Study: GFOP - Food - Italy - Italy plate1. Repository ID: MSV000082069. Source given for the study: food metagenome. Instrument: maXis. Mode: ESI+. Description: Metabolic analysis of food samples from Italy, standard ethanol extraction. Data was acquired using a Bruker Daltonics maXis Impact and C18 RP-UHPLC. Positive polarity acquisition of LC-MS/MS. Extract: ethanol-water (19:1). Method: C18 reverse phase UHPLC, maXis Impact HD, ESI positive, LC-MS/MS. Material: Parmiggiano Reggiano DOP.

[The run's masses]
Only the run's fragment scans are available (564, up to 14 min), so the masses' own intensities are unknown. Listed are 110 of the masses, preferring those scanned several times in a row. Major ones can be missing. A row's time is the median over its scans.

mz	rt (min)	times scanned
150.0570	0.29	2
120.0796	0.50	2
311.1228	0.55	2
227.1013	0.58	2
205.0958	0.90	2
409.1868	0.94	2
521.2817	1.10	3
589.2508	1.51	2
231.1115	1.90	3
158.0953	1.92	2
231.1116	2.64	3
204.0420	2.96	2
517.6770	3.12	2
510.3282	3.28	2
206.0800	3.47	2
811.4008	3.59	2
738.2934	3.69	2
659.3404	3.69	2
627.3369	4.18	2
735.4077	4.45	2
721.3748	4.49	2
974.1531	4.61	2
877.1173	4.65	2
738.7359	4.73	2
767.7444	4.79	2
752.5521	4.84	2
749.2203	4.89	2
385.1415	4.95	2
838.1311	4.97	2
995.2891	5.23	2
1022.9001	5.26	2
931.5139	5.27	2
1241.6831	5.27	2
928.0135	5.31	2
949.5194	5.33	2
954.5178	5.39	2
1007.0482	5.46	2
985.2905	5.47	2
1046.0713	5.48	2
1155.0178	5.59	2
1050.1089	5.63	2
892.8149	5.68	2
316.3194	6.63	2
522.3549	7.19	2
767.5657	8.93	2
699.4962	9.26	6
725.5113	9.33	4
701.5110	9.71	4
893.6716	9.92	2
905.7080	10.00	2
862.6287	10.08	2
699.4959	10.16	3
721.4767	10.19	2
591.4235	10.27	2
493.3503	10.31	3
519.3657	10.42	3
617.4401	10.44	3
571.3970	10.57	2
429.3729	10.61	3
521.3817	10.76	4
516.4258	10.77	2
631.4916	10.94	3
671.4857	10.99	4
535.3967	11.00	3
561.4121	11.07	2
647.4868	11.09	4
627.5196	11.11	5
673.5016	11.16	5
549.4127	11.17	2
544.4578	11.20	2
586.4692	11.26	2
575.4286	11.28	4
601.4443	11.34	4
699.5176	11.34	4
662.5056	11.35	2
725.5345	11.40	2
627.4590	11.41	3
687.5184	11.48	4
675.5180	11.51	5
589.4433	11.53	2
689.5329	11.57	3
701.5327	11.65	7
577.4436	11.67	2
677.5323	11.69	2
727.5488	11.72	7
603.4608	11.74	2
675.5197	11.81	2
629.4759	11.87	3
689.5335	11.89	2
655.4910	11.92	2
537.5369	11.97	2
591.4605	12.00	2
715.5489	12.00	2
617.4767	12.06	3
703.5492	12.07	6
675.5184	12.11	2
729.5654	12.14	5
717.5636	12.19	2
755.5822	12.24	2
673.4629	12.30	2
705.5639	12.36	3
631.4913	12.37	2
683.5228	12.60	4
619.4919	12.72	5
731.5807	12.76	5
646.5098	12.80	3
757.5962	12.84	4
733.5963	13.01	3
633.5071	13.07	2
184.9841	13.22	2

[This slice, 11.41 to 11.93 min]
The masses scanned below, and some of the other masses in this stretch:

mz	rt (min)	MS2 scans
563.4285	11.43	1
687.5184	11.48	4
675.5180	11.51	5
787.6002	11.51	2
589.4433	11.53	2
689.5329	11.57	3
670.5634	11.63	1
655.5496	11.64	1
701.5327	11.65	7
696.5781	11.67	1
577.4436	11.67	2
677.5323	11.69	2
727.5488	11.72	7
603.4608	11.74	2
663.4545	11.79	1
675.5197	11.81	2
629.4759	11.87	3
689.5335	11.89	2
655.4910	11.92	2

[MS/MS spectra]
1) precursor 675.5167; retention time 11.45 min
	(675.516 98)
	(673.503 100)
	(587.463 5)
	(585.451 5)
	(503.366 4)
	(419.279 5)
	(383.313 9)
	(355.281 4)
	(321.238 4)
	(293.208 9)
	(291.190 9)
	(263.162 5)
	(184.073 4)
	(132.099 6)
Best ion formula, uncertain: C39H72NaO7+. This scan alone may not settle the call.

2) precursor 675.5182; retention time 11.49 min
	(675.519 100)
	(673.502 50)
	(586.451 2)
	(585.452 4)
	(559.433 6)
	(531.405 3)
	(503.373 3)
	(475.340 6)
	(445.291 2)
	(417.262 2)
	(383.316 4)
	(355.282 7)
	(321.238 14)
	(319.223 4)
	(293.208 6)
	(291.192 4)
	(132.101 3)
Best ion formula, uncertain: C39H72NaO7+. This scan alone may not settle the call.

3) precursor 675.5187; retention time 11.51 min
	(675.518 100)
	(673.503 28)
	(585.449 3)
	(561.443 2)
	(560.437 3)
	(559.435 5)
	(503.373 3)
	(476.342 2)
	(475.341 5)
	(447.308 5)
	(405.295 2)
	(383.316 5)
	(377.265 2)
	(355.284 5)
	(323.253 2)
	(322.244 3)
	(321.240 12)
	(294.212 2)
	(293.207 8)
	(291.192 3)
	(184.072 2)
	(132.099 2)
Best ion formula, uncertain: C39H72NaO7+. This scan alone may not settle the call.

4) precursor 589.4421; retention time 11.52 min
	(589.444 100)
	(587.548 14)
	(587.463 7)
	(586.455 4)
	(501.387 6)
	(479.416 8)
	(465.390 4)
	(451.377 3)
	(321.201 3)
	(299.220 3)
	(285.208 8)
Best ion formula, uncertain: C34H62NaO6+.

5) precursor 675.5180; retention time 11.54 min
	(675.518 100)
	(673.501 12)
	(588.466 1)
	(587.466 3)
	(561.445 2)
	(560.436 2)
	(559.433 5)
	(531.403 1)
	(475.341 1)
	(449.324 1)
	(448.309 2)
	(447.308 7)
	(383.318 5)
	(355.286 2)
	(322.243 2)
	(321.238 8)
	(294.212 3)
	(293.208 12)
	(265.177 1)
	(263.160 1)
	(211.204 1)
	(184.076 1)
Composition C39H72NaO7+; not identified further. Likely class: Glycerolipids.
Peak formulas, by exact mass:
- 211.204 C14H27O+
- 447.308 C25H44NaO5+
- 559.433 C33H60NaO5+
- 587.466 C37H63O5+
- 675.518 C39H72NaO7+ (precursor)

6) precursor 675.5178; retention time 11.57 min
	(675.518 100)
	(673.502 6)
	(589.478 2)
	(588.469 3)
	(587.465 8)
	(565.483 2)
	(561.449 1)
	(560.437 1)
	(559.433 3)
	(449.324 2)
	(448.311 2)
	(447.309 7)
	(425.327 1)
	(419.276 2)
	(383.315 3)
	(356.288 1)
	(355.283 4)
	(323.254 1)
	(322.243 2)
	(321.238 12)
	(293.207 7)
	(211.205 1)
Best ion formula, uncertain: C39H72NaO7+.
Peak formulas, by exact mass:
- 211.205 C14H27O+
- 355.283 C21H39O4+
- 383.315 C23H43O4+
- 419.276 C23H40NaO5+
- 559.433 C33H60NaO5+
- 565.483 C35H65O5+
- 675.518 C39H72NaO7+ (precursor)

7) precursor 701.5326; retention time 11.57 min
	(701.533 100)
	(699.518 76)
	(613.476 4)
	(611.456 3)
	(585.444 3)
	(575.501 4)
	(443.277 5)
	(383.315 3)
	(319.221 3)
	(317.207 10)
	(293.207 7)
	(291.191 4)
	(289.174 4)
Best ion formula, uncertain: C41H74NaO7+. This scan alone may not settle the call.

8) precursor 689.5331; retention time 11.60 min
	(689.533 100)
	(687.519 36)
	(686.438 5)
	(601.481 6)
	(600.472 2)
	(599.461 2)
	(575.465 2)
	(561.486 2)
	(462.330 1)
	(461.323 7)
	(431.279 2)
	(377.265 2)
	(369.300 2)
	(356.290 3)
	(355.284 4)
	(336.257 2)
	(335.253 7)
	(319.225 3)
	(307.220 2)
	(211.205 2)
Best ion formula, uncertain: C40H74NaO7+.

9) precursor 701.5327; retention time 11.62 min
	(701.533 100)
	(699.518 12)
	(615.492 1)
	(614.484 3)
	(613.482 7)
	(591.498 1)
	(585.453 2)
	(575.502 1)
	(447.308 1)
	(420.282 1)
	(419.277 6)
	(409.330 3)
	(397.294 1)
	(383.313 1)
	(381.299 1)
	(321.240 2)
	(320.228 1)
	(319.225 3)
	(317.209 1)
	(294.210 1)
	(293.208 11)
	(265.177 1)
Best ion formula, uncertain: C41H74NaO7+. Likely class: Glycerolipids.
Peak formulas, by exact mass:
- 317.209 C20H29O3+
- 319.225 C20H31O3+
- 381.299 C23H41O4+
- 397.294 C23H41O5+
- 409.330 C25H45O4+
- 575.502 C37H67O4+
- 591.498 C37H67O5+
- 613.482 C39H65O5+
- 701.533 C41H74NaO7+ (precursor)

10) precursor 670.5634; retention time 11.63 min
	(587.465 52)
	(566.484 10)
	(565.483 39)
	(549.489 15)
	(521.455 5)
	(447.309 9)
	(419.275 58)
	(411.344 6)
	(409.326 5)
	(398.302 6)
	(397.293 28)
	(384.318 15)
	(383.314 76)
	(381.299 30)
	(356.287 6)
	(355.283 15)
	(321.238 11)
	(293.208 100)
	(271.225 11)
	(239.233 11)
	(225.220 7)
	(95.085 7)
Best ion formula, uncertain: C39H76NO7+.
Peak formulas, by exact mass:
- 95.085 C7H11+
- 225.220 C15H29O+
- 239.233 C16H31O+
- 271.225 C16H31O3+
- 293.208 C18H29O3+
- 321.238 C20H33O3+
- 355.283 C21H39O4+
- 381.299 C23H41O4+
- 383.314 C23H43O4+
- 397.293 C23H41O5+
- 409.326 C25H45O4+
- 411.344 C25H47O4+

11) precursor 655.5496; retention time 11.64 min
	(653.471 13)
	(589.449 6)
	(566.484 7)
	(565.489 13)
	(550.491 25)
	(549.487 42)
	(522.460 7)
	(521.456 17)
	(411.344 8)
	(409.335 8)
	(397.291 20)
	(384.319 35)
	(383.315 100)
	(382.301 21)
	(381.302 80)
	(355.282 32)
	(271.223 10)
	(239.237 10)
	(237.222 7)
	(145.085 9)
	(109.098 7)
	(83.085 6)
Best ion formula, uncertain: C39H75O7+.
Peak formulas, by exact mass:
- 83.085 C6H11+
- 145.085 C7H13O3+
- 239.237 C16H31O+
- 271.223 C16H31O3+
- 355.282 C21H39O4+
- 383.315 C23H43O4+
- 397.291 C23H41O5+
- 411.344 C25H47O4+
- 521.456 C33H61O4+
- 549.487 C35H65O4+
- 565.489 C39H65O2+

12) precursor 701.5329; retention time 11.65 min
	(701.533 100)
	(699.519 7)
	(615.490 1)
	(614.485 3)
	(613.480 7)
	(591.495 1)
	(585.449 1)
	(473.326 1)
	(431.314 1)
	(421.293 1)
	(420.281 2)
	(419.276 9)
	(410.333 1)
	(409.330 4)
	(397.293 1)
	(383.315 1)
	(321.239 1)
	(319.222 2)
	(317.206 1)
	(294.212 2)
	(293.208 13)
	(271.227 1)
Best ion formula, uncertain: C41H74NaO7+.
Peak formulas, by exact mass:
- 271.227 C16H31O3+
- 317.206 C18H30NaO3+
- 383.315 C23H43O4+
- 409.330 C25H45O4+
- 431.314 C27H43O4+
- 585.449 C35H62NaO5+
- 701.533 C41H74NaO7+ (precursor)

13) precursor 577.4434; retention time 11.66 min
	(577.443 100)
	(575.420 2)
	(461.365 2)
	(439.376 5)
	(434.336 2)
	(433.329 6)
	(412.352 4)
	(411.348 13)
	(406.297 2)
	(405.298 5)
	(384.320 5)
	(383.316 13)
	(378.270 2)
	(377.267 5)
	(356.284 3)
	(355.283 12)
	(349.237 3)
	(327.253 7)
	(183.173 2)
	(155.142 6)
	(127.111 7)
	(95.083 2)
Composition C33H62NaO6+; not identified further. Likely class: Glycerolipids.
Peak formulas, by exact mass:
- 127.111 C8H15O+
- 155.142 C10H19O+
- 183.173 C12H23O+
- 327.253 C19H35O4+
- 355.283 C21H39O4+
- 433.329 C25H46NaO4+
- 577.443 C33H62NaO6+ (precursor)

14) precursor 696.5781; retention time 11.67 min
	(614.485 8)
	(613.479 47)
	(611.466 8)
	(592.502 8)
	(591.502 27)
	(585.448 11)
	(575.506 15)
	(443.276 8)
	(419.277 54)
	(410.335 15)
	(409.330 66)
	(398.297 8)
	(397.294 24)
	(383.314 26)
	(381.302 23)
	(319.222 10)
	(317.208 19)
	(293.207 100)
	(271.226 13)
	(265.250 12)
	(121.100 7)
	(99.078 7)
Formula candidates: C41H78NO7+ 0.10.

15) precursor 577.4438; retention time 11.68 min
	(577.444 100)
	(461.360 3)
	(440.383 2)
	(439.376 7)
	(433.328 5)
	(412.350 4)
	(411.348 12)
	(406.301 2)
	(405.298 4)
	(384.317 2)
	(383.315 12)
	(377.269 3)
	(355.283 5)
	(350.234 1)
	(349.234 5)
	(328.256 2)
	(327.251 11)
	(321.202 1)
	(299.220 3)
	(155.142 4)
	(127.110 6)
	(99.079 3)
Composition C33H62NaO6+; not identified further. Likely class: Glycerolipids. This scan alone may not settle the call.
Peak formulas, by exact mass:
- 99.079 C6H11O+
- 127.110 C8H15O+
- 155.142 C10H19O+
- 299.220 C17H31O4+
- 321.202 C17H30NaO4+
- 327.251 C19H35O4+
- 349.234 C19H34NaO4+
- 355.283 C21H39O4+
- 383.315 C23H43O4+
- 405.298 C23H42NaO4+
- 433.328 C25H46NaO4+
- 461.360 C27H50NaO4+
- 577.444 C33H62NaO6+ (precursor)

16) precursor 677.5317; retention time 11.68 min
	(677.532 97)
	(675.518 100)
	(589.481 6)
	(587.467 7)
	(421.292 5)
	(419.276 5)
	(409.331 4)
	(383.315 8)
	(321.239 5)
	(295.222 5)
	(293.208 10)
Best ion formula, uncertain: C39H74NaO7+.

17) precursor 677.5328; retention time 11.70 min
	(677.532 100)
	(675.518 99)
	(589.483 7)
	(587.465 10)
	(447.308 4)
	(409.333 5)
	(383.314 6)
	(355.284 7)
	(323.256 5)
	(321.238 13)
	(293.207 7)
Best ion formula, uncertain: C39H74NaO7+.

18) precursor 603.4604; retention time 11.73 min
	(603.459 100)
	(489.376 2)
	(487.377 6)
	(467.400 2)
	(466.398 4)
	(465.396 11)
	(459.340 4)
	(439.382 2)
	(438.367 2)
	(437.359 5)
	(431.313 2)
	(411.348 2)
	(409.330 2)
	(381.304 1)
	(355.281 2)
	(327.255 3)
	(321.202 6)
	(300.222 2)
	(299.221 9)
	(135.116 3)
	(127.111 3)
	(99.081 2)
Composition C35H64NaO6+; not identified further. Likely class: Glycerolipids.
Peak formulas, by exact mass:
- 99.081 C6H11O+
- 127.111 C8H15O+
- 135.116 C10H15+
- 299.221 C17H31O4+
- 409.330 C25H45O4+
- 431.313 C25H44NaO4+
- 459.340 C27H48NaO4+
- 603.459 C35H64NaO6+ (precursor)

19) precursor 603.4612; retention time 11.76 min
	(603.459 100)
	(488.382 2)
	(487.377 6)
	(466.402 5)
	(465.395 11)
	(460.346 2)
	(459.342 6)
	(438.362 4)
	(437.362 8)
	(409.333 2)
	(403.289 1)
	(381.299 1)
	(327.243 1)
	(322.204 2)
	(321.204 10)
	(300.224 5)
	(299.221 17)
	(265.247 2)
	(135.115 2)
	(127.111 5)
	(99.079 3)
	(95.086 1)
Best ion formula, uncertain: C35H64NaO6+.
Peak formulas, by exact mass:
- 95.086 C7H11+
- 99.079 C6H11O+
- 127.111 C8H15O+
- 135.115 C10H15+
- 265.247 C16H34NaO+
- 299.221 C17H31O4+
- 381.299 C23H41O4+
- 437.362 C27H49O4+
- 459.342 C27H48NaO4+
- 603.459 C35H64NaO6+ (precursor)

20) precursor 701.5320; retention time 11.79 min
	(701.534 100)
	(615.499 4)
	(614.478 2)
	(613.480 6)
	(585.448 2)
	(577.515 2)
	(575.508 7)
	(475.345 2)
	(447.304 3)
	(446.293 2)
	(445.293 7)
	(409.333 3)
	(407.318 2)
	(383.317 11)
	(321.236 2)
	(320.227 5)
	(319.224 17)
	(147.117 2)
Best ion formula, uncertain: C41H74NaO7+.
Peak formulas, by exact mass:
- 147.117 C11H15+
- 321.236 C18H34NaO3+
- 575.508 C39H68NaO+
- 585.448 C35H62NaO5+
- 615.499 C39H67O5+
- 701.534 C41H74NaO7+ (precursor)

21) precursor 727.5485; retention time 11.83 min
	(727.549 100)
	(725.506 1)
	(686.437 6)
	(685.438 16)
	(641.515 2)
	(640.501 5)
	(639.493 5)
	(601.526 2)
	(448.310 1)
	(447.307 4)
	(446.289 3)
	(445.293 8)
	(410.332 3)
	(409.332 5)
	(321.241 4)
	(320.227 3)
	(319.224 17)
Best ion formula, uncertain: C43H76NaO7+.
Peak formulas, by exact mass:
- 321.241 C20H33O3+
- 601.526 C41H70NaO+
- 641.515 C41H69O5+
- 727.549 C43H76NaO7+ (precursor)

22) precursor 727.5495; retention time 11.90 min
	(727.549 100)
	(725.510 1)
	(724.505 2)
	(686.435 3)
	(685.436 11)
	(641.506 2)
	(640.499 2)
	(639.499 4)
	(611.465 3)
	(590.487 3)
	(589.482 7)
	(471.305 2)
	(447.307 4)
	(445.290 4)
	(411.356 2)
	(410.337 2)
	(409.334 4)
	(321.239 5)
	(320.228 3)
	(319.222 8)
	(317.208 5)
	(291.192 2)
No confident match or formula.

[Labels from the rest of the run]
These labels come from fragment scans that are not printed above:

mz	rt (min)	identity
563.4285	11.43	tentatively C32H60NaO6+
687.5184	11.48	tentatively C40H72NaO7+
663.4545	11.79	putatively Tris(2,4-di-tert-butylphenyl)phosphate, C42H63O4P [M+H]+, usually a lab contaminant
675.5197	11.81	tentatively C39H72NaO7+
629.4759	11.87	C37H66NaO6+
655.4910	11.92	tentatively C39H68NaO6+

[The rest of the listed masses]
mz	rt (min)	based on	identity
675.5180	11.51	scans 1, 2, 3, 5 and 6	tentatively C39H72NaO7+
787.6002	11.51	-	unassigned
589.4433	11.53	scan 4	tentatively C34H62NaO6+
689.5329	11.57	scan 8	tentatively C40H74NaO7+
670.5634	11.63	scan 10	tentatively C39H76NO7+
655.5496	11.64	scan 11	tentatively C39H75O7+
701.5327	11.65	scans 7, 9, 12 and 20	tentatively C41H74NaO7+
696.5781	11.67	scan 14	unassigned
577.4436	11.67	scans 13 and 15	C33H62NaO6+
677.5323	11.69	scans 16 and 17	tentatively C39H74NaO7+
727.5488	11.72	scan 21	tentatively C43H76NaO7+
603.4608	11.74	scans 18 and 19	C35H64NaO6+
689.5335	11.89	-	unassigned